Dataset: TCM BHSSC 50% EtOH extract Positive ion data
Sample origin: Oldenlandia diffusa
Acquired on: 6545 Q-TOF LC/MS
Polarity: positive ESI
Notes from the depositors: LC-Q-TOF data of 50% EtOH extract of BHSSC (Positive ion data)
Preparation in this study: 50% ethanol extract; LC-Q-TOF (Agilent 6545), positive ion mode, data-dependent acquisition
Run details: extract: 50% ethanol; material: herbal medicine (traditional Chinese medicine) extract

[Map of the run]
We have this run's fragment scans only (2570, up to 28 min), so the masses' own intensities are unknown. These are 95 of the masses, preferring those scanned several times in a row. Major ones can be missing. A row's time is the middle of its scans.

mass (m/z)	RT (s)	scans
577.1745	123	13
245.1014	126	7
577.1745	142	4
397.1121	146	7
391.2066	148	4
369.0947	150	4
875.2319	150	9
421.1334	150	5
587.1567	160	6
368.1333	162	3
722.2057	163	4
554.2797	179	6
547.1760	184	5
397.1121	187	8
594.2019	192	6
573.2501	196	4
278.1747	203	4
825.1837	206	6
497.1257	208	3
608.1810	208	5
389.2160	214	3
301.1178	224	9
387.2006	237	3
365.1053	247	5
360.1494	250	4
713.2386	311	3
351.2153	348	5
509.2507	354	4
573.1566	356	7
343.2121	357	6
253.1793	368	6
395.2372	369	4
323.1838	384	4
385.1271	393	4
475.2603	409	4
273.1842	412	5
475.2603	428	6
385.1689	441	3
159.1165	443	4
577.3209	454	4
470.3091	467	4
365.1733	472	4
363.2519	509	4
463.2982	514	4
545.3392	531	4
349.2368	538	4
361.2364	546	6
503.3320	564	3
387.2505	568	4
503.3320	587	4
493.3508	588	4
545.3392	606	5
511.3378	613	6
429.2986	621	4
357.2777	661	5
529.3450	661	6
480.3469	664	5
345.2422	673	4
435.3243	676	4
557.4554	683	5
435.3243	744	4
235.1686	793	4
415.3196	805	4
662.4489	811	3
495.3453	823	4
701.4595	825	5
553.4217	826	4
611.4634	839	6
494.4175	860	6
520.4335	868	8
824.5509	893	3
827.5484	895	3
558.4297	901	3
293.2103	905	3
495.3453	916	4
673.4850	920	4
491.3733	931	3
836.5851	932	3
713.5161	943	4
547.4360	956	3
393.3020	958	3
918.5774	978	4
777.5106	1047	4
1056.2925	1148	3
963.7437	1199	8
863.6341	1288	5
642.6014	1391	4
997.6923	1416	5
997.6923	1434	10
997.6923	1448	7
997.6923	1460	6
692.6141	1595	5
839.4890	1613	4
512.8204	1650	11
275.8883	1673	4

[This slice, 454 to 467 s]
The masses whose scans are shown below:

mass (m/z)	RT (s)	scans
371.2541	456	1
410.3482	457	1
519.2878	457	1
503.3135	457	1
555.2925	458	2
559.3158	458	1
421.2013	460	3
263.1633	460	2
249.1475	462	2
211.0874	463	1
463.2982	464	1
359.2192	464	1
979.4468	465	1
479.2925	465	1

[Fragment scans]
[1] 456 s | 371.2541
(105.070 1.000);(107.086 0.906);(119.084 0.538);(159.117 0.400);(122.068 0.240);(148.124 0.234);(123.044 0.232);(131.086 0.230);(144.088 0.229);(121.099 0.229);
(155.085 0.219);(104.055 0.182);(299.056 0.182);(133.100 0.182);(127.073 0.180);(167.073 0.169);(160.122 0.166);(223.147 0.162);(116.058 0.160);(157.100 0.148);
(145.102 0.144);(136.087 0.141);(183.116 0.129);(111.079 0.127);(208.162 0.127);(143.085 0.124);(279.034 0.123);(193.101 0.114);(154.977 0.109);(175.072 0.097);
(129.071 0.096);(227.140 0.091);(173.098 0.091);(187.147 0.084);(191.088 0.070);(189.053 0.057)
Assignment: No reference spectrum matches. Tentative formulas, best first: C19H35N2O5+, score 0.32. Small ions: 159.117 C12H15+, 155.085 C12H11+, 145.102 C11H13+, 143.085 C11H11+, 133.100 C10H13+, 131.086 C10H11+, 107.086 C8H11+, 105.070 C8H9+.

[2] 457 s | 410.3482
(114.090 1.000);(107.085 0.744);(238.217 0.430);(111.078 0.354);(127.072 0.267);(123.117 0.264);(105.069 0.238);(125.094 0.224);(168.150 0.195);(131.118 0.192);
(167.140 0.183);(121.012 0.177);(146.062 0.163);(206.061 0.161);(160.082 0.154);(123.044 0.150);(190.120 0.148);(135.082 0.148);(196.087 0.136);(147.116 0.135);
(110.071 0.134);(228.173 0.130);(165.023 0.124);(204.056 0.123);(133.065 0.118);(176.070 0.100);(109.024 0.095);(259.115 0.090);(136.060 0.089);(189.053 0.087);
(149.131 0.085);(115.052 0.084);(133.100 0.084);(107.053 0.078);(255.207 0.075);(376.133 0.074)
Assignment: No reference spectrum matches. No confident formula. Small ions: 133.100 C10H13+, 123.117 C9H15+.

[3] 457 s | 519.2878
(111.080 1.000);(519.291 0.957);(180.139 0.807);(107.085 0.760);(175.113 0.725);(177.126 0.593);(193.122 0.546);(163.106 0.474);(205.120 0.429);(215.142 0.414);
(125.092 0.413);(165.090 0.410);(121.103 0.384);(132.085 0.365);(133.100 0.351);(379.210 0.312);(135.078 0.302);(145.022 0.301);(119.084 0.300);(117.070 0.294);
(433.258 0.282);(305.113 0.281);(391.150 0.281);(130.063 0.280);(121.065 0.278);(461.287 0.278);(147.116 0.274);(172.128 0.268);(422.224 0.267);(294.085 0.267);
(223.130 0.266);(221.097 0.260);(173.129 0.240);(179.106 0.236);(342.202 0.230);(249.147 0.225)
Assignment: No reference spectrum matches. No confident formula. Small ions: 163.106 C6H15N2O3+, 133.100 C10H13+, 117.070 C9H9+.

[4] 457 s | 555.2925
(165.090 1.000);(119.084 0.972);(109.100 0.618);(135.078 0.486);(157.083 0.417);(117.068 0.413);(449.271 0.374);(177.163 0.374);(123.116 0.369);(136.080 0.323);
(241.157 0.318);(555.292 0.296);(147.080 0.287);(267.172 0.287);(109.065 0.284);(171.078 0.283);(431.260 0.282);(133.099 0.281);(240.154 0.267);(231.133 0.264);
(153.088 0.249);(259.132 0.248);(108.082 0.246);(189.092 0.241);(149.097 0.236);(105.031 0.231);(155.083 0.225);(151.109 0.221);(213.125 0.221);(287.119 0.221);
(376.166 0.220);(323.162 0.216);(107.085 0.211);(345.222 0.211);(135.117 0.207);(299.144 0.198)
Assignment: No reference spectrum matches. Tentative formulas, best first: C30H44NaO8+, score 0.13. Small ions: 135.117 C10H15+, 123.116 C9H15+, 109.065 C7H9O+, 108.082 C7H10N+.

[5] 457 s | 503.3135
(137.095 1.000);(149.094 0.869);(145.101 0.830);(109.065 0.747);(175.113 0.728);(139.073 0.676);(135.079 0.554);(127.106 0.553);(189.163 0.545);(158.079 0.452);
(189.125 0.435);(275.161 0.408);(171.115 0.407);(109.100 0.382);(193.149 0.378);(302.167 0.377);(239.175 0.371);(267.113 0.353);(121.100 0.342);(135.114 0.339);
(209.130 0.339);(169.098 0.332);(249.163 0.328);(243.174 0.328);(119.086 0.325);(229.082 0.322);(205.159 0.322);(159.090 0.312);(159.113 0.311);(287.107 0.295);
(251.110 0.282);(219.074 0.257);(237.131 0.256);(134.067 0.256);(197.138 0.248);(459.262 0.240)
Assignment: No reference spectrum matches. No confident formula. Small ions: 145.101 C11H13+, 119.086 C9H11+.

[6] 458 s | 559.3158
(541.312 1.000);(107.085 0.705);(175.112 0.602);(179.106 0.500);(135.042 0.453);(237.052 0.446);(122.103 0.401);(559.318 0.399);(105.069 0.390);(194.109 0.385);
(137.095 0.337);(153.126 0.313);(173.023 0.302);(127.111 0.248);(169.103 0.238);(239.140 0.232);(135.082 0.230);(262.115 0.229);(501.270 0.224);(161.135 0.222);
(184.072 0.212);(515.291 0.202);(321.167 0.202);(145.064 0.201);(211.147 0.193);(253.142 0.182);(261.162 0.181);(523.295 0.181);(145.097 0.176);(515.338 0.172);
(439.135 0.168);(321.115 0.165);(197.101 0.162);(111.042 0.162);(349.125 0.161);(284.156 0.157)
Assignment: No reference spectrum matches. No confident formula. Precursor loses 2 H2O to 523.295. Small ions: 107.085 C8H11+, 105.069 C8H9+.

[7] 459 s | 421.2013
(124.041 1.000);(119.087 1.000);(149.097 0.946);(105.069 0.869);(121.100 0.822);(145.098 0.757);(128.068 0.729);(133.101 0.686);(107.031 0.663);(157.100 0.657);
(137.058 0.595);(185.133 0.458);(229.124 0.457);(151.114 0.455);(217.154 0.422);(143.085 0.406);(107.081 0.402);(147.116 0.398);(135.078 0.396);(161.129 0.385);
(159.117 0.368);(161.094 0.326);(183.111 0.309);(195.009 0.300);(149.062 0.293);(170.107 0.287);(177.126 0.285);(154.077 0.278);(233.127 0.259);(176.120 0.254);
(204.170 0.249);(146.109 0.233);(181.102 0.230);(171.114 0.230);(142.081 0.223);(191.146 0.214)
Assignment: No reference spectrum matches. No confident formula. Small ions: 159.117 C12H15+, 133.101 C10H13+.

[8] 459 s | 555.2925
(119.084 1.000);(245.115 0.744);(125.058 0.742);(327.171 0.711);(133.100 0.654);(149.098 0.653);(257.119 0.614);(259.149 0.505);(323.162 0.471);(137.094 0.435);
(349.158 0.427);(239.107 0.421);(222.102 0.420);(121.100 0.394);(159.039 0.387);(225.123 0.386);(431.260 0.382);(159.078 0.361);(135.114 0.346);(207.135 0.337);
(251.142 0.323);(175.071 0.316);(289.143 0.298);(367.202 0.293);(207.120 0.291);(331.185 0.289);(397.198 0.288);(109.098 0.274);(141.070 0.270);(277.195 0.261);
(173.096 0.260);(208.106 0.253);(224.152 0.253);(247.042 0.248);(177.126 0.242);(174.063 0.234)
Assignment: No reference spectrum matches. No confident formula. Small ions: 141.070 C11H9+, 133.100 C10H13+.

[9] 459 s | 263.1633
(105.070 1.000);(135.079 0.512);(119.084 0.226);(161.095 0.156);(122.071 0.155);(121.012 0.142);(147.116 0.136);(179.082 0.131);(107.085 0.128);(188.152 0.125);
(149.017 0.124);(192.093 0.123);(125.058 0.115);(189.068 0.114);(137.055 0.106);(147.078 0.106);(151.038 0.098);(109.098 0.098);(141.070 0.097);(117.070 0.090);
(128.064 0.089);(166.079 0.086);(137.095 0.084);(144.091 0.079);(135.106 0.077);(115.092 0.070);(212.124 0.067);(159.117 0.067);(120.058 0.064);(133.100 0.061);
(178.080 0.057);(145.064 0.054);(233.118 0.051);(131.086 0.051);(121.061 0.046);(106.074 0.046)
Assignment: Likely formula C16H22O3 ([M+H]+, ion C16H23O3+). (p = 0.78).
Fragment ions: 233.118 C14H17O3+ loss of C2H6; 161.095 C11H13O+; 159.117 C12H15+; 151.038 C8H7O3+; 147.116 C11H15+; 145.064 C10H9O+; 141.070 C11H9+; 137.095 C9H13O+; 135.079 C9H11O+; 133.100 C10H13+; 131.086 C10H11+; 125.058 C7H9O2+; 119.084 C9H11+; 117.070 C9H9+; 107.085 C8H11+; 105.070 C8H9+

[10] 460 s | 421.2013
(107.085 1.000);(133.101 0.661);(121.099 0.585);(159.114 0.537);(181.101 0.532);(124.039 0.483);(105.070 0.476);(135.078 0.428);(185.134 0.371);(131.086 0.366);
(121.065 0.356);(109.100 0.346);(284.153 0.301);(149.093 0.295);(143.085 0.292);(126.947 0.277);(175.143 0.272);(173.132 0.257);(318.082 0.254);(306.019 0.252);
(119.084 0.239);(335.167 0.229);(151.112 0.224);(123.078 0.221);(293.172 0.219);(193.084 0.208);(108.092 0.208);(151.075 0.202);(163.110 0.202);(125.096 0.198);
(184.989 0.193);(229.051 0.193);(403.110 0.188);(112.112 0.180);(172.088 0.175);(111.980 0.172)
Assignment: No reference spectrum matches. No confident formula. Small ions: 173.132 C13H17+, 133.101 C10H13+, 131.086 C10H11+, 112.112 C7H14N+, 105.070 C8H9+.

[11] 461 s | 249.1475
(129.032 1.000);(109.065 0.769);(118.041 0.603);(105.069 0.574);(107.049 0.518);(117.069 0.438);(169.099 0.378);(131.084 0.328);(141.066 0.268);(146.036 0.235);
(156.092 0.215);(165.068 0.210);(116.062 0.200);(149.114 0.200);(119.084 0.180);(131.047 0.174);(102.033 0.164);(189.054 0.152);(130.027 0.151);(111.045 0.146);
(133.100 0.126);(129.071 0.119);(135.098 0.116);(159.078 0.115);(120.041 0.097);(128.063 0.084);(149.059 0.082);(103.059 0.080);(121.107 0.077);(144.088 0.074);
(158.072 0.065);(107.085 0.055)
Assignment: Likely formula C15H20O3 ([M+H]+, ion C15H21O3+). (p = 0.85).
Fragment ions: 169.099 C13H13+; 149.059 C9H9O2+; 133.100 C10H13+; 131.084 C10H11+; 129.071 C10H9+; 129.032 C9H5O+; 119.084 C9H11+; 117.069 C9H9+; 111.045 C6H7O2+; 109.065 C7H9O+; 107.085 C8H11+; 107.049 C7H7O+; 105.069 C8H9+

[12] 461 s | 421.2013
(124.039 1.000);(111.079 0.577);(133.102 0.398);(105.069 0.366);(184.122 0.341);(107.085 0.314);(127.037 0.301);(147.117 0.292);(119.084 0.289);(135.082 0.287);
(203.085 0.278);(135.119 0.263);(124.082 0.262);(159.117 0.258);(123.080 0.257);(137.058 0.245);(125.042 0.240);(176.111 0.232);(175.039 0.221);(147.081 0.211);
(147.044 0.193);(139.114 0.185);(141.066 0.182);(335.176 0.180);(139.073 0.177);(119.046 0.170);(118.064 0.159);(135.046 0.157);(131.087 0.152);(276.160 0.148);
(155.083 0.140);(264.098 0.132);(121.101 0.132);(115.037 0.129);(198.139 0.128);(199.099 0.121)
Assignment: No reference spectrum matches. No confident formula. Small ions: 159.117 C12H15+, 121.101 C9H13+.

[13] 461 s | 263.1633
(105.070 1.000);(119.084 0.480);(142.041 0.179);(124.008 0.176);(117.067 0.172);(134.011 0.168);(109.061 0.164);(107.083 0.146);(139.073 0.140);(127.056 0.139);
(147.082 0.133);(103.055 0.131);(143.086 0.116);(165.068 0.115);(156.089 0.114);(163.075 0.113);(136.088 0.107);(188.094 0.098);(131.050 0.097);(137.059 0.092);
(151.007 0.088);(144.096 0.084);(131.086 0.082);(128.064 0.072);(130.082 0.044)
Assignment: Best ion formula, uncertain: C16H23O3+. (p = 0.89).
Fragment ions: 165.068 C13H9+; 163.075 C10H11O2+; 143.086 C11H11+; 137.059 C8H9O2+; 131.086 C10H11+; 119.084 C9H11+; 105.070 C8H9+; 103.055 C8H7+

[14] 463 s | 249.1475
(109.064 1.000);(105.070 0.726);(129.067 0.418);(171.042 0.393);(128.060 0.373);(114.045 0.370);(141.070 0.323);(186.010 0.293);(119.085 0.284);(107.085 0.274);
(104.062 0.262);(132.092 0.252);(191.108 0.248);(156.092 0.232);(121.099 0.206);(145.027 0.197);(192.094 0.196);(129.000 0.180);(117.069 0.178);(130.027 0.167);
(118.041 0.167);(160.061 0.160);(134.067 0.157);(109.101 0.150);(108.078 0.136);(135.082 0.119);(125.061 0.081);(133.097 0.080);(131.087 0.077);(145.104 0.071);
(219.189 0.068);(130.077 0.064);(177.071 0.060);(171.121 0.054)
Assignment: Best ion formula, uncertain: C15H21O3+. (p = 0.81).
Fragment ions: 191.108 C12H15O2+ loss of C3H6O; 121.099 C9H13+; 119.085 C9H11+; 117.069 C9H9+; 109.101 C8H13+; 109.064 C7H9O+; 107.085 C8H11+; 105.070 C8H9+

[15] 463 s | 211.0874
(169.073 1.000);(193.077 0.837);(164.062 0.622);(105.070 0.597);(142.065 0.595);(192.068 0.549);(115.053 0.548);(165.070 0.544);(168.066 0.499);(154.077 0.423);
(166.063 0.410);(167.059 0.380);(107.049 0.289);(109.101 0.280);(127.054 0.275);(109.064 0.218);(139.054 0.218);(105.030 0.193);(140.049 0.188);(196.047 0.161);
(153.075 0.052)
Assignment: Best ion formula, uncertain: C13H11N2O+. (p = 0.70).
Fragment ions: 193.077 C13H9N2+ loss of H2O; 167.059 C11H7N2+ loss of C2H4O; 166.063 C12H8N+ loss of CH3NO; 142.065 C10H8N+ loss of C3H3NO; 140.049 C10H6N+ loss of C3H5NO; 139.054 C11H7+ loss of C2H4N2O; 127.054 C10H7+ loss of C3H4N2O; 115.053 C9H7+ loss of C4H4N2O; 107.049 C7H7O+
Chance of each structure for C13H10N2O [M+H]+: 1-acetyl beta carboline, CC(=O)c1nccc2c1[nH]c1ccccc12: 11%; something else: 89%

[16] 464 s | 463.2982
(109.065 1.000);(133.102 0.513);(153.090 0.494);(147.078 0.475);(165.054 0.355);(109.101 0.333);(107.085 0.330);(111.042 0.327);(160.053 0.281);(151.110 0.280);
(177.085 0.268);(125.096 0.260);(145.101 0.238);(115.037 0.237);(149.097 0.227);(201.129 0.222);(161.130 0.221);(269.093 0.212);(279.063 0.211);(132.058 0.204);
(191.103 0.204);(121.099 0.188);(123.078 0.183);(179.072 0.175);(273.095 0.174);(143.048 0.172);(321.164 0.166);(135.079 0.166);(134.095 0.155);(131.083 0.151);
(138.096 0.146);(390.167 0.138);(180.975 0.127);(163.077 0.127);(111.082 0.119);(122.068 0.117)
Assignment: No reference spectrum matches. No confident formula. Small ions: 145.101 C11H13+, 133.102 C10H13+, 109.101 C8H13+, 109.065 C7H9O+, 107.085 C8H11+.

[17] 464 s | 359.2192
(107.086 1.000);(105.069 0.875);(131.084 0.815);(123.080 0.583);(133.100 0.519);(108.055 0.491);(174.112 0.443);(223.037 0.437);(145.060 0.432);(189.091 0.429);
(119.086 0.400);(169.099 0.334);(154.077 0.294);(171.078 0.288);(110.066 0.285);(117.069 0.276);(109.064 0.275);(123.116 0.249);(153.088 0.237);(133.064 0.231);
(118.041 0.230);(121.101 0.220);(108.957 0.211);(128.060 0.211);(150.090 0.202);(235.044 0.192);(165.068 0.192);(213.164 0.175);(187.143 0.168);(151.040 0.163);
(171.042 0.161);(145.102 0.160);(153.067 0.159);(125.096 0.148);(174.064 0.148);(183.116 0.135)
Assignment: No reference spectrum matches. No confident formula. Small ions: 145.102 C11H13+, 123.116 C9H15+, 121.101 C9H13+, 107.086 C8H11+, 105.069 C8H9+.

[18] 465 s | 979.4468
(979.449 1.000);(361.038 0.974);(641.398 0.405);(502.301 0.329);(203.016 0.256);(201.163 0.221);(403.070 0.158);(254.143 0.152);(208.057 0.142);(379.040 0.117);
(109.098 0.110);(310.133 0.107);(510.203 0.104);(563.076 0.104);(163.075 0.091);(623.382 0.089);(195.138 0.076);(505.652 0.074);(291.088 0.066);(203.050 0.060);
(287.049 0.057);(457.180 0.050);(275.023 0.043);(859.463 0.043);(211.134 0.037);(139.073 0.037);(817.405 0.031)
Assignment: Likely Betavulgaroside III, CC1(C)CCC2(C(=O)OC3OC(CO)C(O)C(O)C3O)CCC3(C)C(=CCC4C5(C)CCC(OC6OC(C(=O)O)C(O)C(OC(OCC(=O)O)C(O)C(=O)O)C6O)C(C)(C)C5CCC43C)C2C1 or a close isomer (C47H72O20, [M+Na]+). (p = 0.83). Class: Prenol lipids.
Fragment ions: 979.449 precursor; 623.382 C34H55O10+; 291.088 C15H15O6+; 201.163 C15H21+; 195.138 C12H19O2+; 163.075 C10H11O2+

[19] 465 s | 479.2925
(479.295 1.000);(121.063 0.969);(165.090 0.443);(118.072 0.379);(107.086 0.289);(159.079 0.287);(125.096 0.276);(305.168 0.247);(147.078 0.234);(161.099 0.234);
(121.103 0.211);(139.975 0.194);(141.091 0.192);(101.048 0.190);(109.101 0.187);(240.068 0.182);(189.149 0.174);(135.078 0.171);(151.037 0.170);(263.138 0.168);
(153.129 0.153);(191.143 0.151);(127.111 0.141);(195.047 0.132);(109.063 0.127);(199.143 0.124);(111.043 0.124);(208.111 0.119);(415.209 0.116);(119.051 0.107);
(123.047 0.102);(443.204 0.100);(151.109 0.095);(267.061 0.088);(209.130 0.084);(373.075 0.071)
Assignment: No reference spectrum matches. No confident formula. Small ions: 109.101 C8H13+, 107.086 C8H11+.

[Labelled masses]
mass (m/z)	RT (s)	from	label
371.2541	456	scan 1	unknown
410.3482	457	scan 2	unknown
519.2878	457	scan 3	unknown
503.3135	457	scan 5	unknown
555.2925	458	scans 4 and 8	unknown
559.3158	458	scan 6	unknown
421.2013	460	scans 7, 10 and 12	unknown
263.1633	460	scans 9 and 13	probably C16H22O3 [M+H]+
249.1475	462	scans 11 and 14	probably C15H20O3 [M+H]+
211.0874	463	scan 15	tentatively C13H11N2O+
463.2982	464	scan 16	unknown
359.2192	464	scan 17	unknown
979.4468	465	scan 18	likely Betavulgaroside III or an isomer, C47H72O20 [M+Na]+
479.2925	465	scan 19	unknown